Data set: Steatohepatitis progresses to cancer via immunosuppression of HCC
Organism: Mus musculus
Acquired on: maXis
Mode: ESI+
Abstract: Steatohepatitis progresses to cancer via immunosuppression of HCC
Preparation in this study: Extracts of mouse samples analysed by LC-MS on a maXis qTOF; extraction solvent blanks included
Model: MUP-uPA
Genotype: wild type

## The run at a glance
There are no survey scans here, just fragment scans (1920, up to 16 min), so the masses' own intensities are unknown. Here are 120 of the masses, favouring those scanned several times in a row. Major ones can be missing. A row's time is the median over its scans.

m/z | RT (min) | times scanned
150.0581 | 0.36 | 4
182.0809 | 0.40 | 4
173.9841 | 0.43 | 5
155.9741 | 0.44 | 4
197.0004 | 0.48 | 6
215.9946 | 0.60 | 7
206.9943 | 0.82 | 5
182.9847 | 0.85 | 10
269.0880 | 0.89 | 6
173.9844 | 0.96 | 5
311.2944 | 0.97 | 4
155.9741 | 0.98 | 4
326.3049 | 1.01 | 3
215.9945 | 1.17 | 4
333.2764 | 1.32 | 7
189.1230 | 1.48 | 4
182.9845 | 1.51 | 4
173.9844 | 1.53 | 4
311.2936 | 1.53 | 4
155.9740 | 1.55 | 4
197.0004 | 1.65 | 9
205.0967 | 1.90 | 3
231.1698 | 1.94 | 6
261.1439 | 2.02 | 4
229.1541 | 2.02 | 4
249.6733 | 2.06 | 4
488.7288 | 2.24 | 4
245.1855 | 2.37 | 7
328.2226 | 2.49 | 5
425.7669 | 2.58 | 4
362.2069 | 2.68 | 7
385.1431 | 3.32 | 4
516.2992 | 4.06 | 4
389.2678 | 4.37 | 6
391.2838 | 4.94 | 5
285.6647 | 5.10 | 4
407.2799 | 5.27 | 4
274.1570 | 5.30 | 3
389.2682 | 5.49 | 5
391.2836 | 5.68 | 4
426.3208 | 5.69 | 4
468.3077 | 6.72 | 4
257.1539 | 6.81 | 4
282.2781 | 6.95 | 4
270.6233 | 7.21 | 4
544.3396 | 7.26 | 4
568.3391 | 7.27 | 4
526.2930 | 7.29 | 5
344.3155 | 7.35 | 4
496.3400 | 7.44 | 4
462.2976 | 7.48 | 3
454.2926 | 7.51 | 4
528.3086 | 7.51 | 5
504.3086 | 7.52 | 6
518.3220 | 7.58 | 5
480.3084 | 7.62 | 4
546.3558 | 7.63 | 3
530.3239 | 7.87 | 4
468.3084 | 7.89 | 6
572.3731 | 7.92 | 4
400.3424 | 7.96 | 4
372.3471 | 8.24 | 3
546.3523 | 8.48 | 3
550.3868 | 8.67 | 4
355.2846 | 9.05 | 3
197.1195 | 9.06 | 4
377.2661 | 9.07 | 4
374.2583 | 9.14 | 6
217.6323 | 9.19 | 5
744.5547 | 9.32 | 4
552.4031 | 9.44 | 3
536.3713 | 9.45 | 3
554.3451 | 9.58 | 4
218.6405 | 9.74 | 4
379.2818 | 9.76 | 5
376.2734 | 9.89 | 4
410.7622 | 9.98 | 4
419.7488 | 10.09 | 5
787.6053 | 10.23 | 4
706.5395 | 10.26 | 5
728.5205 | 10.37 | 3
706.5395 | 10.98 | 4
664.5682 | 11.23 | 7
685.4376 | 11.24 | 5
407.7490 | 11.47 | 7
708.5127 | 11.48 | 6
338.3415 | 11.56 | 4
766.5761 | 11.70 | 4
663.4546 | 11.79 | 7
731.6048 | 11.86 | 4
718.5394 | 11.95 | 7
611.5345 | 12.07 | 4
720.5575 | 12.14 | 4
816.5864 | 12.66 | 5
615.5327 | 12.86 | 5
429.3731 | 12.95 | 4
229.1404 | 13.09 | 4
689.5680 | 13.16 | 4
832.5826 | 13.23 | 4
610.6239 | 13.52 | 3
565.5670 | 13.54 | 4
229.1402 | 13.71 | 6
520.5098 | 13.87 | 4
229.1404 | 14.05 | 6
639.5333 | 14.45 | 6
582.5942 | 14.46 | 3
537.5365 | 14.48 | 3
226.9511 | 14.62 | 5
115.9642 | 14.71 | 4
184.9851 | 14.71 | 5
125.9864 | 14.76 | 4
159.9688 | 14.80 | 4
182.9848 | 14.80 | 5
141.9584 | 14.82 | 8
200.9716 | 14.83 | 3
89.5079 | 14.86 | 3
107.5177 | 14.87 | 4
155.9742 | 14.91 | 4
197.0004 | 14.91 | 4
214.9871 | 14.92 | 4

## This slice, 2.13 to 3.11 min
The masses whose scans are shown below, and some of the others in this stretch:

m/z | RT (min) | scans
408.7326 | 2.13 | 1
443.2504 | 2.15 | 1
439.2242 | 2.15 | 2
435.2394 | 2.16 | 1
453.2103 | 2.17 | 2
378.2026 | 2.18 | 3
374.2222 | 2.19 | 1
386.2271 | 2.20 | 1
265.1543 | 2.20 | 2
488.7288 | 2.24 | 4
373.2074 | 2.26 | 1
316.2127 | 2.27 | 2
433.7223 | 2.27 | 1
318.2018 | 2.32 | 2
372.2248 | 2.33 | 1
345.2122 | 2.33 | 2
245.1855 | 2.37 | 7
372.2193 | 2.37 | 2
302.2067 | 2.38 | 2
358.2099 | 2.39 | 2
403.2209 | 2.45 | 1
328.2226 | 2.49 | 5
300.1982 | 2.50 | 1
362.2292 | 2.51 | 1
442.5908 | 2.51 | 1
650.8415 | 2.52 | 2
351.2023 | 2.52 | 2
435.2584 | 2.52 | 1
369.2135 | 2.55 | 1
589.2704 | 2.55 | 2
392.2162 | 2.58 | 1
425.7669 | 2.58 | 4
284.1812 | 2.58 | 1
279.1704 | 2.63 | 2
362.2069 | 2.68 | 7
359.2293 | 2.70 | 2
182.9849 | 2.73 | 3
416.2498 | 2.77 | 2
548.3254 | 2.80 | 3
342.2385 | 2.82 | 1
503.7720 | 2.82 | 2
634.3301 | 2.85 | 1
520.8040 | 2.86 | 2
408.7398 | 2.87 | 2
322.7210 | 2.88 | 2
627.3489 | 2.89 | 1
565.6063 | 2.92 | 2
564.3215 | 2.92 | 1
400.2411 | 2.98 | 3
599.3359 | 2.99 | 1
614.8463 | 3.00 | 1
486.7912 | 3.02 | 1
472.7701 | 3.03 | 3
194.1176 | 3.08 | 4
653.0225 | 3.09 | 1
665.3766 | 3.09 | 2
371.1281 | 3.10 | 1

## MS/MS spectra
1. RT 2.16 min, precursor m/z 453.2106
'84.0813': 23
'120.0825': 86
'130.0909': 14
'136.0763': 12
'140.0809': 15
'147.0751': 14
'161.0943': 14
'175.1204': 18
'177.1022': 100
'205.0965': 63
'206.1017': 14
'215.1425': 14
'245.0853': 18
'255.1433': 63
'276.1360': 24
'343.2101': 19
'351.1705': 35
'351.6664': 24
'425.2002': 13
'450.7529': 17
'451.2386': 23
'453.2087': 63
Low-mass fragments fit 140.0809 C6H10N3O+, 136.0763 C8H10NO+, 84.0813 C5H10N+. Possible markers: 84.0813 (lysine or pipecolate immonium).

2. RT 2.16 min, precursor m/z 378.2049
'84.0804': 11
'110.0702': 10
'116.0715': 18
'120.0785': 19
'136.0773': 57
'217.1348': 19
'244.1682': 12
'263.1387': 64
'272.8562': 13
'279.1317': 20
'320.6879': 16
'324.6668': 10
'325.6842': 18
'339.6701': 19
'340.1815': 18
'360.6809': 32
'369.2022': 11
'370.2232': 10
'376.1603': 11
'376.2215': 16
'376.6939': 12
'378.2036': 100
Low-mass fragments fit 84.0804 C5H10N+. Possible markers: 84.0804 (lysine or pipecolate immonium).

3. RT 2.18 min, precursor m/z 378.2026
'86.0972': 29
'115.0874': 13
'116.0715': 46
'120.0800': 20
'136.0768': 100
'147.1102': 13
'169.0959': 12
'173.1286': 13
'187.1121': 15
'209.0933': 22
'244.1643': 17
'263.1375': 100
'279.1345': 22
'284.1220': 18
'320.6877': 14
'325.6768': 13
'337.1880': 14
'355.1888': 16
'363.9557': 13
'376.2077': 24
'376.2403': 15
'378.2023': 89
Best ion formula, uncertain: C19H28N3O5+. This scan alone may not settle the call.

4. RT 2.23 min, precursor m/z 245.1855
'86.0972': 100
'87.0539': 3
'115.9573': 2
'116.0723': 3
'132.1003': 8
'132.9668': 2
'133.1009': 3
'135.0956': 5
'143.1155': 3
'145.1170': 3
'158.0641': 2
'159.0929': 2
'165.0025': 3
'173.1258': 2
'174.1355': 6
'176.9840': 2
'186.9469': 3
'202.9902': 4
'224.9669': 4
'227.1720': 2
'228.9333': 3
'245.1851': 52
Ion C12H25N2O3+, likely [M+H]+ of C12H24N2O3; structure open. (p = 0.87). Likely class: Carboxylic acids and derivatives. This scan alone may not settle the call.
Structure candidates for C12H24N2O3 [M+H]+, most likely first:
0.23 Leucylleucine, CC(C)CC(N)C(=O)NC(CC(C)C)C(=O)O
0.06 H-Leu-Ile-OH, CCC(C)C(NC(=O)C(N)CC(C)C)C(=O)O
0.03 H-Ile-Leu-OH, CCC(C)C(N)C(=O)NC(CC(C)C)C(=O)O
0.68 none of these
Peak formulas, by exact mass:
86.0972 C5H12N+
245.1851 C12H25N2O3+ (precursor)

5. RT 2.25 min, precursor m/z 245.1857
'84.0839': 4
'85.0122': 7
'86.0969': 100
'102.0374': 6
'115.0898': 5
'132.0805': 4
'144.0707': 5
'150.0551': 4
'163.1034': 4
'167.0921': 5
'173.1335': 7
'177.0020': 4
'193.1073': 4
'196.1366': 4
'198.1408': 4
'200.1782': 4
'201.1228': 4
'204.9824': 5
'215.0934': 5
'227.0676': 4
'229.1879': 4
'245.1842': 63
Candidate ion formulas, none certain: C12H25N2O3+, score 0.10. Low-mass fragments fit 86.0969 C5H12N+. Possible markers: 86.0969 (leucine or isoleucine immonium).

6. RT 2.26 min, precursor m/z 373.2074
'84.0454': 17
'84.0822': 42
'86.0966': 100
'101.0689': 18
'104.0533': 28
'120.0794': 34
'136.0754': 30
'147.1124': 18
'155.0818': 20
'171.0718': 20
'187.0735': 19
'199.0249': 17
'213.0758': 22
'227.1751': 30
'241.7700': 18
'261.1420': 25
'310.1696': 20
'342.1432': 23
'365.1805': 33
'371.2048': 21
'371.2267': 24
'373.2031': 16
Low-mass fragments fit 147.1124 C6H15N2O2+, 86.0966 C5H12N+. Possible markers: 86.0966 (leucine or isoleucine immonium).

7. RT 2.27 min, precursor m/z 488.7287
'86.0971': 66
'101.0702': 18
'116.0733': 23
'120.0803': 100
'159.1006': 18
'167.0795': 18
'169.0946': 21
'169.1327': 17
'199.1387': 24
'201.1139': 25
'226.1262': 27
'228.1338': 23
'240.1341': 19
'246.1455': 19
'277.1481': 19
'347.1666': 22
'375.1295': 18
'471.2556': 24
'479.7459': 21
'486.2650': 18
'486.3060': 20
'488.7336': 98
Low-mass fragments fit 120.0803 C8H10N+, 101.0702 C4H9N2O+, 86.0971 C5H12N+. Possible markers: 120.0803 (phenylalanine immonium), 86.0971 (leucine or isoleucine immonium).

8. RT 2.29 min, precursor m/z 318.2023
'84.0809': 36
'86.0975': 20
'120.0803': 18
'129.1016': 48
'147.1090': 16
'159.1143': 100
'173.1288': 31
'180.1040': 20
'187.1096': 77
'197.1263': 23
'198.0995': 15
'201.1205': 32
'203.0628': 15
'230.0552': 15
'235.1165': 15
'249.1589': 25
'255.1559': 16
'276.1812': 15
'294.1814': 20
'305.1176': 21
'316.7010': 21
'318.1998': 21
Best ion formula, uncertain: C14H28N3O5+. This scan alone may not settle the call.

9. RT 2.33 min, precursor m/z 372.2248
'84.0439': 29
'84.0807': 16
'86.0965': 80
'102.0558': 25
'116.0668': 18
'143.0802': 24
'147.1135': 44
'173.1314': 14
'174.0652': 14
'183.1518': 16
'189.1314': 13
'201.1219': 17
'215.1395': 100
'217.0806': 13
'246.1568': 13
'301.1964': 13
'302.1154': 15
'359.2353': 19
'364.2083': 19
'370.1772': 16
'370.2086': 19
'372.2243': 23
Low-mass fragments fit 173.1314 C13H17+, 86.0965 C5H12N+, 84.0807 C5H10N+, 84.0439 C4H6NO+. Possible markers: 86.0965 (leucine or isoleucine immonium), 84.0807 (lysine or pipecolate immonium), 84.0439 (glutamate or glutamine fragment).

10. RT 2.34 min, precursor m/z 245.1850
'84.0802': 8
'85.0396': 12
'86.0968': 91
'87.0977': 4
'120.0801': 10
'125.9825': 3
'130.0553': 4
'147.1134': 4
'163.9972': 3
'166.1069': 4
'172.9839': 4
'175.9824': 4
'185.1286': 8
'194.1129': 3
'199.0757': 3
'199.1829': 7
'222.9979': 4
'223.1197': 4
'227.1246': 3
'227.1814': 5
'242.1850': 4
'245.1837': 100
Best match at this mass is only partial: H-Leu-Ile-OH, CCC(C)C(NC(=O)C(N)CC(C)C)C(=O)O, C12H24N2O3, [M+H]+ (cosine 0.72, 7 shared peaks). Candidate ion formulas, none certain: C12H25N2O3+, score 0.63. The first would be C12H24N2O3 as [M+H]+. Assuming C12H25N2O3+: fragments: 185.1286 C9H17N2O2+, 147.1134 C6H15N2O2+, 120.0801 C8H10N+, 86.0968 C5H12N+, 85.0396 C3H5N2O+, 84.0802 C5H10N+.

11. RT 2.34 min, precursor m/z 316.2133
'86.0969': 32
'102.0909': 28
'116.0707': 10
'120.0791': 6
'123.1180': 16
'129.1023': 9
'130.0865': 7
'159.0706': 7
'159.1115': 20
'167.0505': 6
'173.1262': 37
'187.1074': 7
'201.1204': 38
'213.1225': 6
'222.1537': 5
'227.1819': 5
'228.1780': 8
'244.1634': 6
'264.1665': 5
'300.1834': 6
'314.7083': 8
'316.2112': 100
Best ion formula, uncertain: C16H30NO5+. This scan alone may not settle the call.

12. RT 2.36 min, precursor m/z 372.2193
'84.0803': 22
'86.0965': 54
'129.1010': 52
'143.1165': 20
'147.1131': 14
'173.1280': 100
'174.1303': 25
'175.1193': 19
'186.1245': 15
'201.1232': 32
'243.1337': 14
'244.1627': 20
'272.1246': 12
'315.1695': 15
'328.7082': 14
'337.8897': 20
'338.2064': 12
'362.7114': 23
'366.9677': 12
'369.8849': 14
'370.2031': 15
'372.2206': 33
Low-mass fragments fit 86.0965 C5H12N+, 84.0803 C5H10N+. Possible markers: 86.0965 (leucine or isoleucine immonium), 84.0803 (lysine or pipecolate immonium).

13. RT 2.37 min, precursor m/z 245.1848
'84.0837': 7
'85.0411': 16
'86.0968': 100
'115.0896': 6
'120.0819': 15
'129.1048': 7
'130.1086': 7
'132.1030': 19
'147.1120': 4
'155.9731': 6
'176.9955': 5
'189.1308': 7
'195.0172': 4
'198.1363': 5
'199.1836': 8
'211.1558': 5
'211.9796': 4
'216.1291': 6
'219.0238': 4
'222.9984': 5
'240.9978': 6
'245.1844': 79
Ion C12H25N2O3+, likely [M+H]+ of C12H24N2O3; structure open. (p = 0.70). Likely class: Carboxylic acids and derivatives.
Structure candidates for C12H24N2O3 [M+H]+, most likely first:
0.20 Leucylleucine, CC(C)CC(N)C(=O)NC(CC(C)C)C(=O)O
0.05 H-Leu-Ile-OH, CCC(C)C(NC(=O)C(N)CC(C)C)C(=O)O
0.75 none of these
Peak formulas, by exact mass:
86.0968 C5H12N+
147.1120 C6H15N2O2+
245.1844 C12H25N2O3+ (precursor)

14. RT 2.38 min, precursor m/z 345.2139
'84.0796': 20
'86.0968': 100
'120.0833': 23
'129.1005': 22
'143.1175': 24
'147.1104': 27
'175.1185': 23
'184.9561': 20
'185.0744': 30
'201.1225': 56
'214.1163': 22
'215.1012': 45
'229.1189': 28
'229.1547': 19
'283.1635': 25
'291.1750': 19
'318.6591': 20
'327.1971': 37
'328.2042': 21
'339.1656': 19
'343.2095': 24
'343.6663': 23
Best ion formula, uncertain: C15H29N4O5+. This scan alone may not settle the call.

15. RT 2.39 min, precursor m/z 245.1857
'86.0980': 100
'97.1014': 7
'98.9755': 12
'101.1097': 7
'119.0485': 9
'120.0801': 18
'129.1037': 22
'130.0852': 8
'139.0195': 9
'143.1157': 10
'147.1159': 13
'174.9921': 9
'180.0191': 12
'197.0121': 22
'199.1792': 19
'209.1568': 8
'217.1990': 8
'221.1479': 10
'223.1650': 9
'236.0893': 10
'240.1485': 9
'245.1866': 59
Ion C12H25N2O3+, likely [M+H]+ of C12H24N2O3; structure open. Much of the strong signal is not assigned to this ion.

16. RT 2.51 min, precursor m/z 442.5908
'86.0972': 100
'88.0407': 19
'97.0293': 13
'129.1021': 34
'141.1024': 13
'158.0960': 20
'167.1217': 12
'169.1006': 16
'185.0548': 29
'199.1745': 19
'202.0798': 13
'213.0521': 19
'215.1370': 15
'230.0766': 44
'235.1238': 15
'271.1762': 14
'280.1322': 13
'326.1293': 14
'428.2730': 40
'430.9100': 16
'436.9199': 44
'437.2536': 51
Low-mass fragments fit 169.1006 C13H13+, 158.0960 C11H12N+, 141.1024 C7H13N2O+, 86.0972 C5H12N+. Possible markers: 86.0972 (leucine or isoleucine immonium).

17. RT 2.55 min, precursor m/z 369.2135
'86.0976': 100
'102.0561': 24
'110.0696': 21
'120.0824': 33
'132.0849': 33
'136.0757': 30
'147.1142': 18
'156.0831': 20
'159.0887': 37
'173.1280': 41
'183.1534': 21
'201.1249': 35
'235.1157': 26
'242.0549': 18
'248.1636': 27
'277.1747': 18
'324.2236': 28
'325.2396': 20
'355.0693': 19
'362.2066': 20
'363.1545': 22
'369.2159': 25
Low-mass fragments fit 136.0757 C8H10NO+. Possible markers: 136.0757 (tyrosine immonium).

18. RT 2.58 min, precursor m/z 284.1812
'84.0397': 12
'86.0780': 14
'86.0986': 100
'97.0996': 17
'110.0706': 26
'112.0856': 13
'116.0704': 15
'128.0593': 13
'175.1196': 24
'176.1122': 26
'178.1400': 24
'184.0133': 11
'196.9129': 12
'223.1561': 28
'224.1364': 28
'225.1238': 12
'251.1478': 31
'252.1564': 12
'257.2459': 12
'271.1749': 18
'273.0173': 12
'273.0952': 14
Low-mass fragments fit 116.0704 C5H10NO2+.

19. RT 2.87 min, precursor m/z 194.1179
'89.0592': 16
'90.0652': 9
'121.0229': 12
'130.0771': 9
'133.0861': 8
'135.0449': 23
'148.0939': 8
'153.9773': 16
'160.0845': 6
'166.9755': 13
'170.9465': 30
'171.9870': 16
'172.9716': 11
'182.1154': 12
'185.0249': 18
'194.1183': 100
Best ion formula, uncertain: C11H16NO2+. This scan alone may not settle the call.

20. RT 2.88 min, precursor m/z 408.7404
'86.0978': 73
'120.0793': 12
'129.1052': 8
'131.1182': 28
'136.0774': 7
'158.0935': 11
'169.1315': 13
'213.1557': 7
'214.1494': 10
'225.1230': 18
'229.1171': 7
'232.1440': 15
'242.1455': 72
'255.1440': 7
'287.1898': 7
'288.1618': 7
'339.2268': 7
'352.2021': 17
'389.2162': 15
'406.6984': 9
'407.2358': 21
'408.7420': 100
Low-mass fragments fit 131.1182 C6H15N2O+.

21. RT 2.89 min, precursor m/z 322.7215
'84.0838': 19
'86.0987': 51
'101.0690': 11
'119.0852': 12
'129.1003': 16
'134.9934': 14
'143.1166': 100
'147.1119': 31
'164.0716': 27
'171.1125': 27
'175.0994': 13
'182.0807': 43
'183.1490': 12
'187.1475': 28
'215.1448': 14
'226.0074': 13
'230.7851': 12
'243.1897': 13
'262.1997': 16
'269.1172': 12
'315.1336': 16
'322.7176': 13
Low-mass fragments fit 119.0852 C9H11+.

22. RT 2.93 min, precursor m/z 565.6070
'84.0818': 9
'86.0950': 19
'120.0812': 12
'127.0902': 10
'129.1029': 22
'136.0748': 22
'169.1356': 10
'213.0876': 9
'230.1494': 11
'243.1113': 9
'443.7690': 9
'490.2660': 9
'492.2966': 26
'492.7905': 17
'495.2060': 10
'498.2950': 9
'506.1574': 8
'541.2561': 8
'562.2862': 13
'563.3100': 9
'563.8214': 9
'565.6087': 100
Low-mass fragments fit 129.1029 C6H13N2O+, 120.0812 C8H10N+. Possible markers: 120.0812 (phenylalanine immonium).

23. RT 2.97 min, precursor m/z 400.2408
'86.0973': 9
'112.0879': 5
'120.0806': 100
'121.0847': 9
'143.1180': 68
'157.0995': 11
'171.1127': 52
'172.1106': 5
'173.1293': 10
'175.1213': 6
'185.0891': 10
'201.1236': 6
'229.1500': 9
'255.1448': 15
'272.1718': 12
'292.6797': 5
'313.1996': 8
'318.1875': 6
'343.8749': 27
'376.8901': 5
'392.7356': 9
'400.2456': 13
Low-mass fragments fit 143.1180 C7H15N2O+, 120.0806 C8H10N+. Possible markers: 120.0806 (phenylalanine immonium).

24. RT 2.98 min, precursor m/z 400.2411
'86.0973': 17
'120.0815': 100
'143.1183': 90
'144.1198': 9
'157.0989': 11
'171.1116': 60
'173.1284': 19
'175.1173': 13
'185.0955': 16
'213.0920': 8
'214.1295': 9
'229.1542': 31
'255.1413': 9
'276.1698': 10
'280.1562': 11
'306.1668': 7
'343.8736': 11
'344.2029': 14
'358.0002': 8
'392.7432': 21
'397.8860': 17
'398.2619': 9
Low-mass fragments fit 143.1183 C7H15N2O+, 120.0815 C8H10N+. Possible markers: 120.0815 (phenylalanine immonium).

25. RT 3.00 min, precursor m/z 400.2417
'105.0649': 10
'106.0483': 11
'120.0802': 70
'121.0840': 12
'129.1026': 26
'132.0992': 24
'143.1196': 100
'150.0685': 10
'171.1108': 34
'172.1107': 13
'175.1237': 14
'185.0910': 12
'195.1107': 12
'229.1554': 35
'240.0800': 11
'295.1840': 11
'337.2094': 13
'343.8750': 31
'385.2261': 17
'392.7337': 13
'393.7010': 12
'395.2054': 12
Low-mass fragments fit 129.1026 C6H13N2O+, 120.0802 C8H10N+. Possible markers: 120.0802 (phenylalanine immonium).

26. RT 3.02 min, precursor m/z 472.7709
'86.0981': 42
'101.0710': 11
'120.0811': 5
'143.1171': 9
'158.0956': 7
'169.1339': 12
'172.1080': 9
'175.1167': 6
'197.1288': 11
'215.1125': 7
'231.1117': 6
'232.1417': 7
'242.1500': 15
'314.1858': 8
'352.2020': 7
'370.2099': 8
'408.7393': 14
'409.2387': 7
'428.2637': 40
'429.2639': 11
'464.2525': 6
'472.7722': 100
Low-mass fragments fit 169.1339 C9H17N2O+, 158.0956 C11H12N+, 120.0811 C8H10N+, 101.0710 C4H9N2O+.

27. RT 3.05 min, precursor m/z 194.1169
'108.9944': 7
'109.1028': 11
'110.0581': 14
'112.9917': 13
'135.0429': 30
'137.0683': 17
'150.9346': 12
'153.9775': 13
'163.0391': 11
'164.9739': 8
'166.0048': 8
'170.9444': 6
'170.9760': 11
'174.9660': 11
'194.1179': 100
Best ion formula, uncertain: C11H16NO2+. This scan alone may not settle the call.

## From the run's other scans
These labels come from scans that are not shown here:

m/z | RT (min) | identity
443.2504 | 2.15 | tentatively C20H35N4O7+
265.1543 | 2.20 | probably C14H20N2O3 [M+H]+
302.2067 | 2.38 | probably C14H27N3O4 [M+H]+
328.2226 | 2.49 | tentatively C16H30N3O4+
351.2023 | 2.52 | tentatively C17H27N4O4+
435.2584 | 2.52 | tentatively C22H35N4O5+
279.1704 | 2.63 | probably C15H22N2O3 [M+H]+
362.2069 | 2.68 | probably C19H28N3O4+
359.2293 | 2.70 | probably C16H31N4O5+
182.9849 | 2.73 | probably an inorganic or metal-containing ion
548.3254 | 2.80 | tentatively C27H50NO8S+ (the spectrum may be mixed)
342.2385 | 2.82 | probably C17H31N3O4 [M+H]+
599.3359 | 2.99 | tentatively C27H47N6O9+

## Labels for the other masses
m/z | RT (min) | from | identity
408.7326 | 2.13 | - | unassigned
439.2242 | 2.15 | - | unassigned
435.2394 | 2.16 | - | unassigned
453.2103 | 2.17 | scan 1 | unassigned
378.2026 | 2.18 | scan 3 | tentatively C19H28N3O5+
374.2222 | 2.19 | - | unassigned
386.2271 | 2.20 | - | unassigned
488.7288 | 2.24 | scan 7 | unassigned
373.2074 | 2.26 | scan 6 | unassigned
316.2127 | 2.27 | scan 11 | tentatively C16H30NO5+
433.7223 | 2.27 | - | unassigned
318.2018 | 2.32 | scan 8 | tentatively C14H28N3O5+
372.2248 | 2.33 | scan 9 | unassigned
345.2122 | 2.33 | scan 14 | tentatively C15H29N4O5+
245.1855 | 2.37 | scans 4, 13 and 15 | probably C12H24N2O3 [M+H]+
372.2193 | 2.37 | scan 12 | unassigned
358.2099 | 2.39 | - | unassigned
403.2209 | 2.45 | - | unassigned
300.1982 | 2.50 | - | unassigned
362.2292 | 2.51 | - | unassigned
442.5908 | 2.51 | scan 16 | unassigned
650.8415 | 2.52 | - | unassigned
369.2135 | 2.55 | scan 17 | unassigned
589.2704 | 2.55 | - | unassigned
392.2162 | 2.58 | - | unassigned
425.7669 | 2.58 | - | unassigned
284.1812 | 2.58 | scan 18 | unassigned
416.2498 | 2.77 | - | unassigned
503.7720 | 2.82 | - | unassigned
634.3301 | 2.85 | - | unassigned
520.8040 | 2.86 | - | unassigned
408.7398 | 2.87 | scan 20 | unassigned
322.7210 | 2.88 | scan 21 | unassigned
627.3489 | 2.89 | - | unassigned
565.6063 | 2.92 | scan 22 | unassigned
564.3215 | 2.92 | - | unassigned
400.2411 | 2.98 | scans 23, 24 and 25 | unassigned
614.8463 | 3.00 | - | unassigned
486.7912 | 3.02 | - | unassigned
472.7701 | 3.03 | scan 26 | unassigned
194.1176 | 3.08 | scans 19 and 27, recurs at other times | tentatively C11H16NO2+ (perhaps background, or a peak's tail)
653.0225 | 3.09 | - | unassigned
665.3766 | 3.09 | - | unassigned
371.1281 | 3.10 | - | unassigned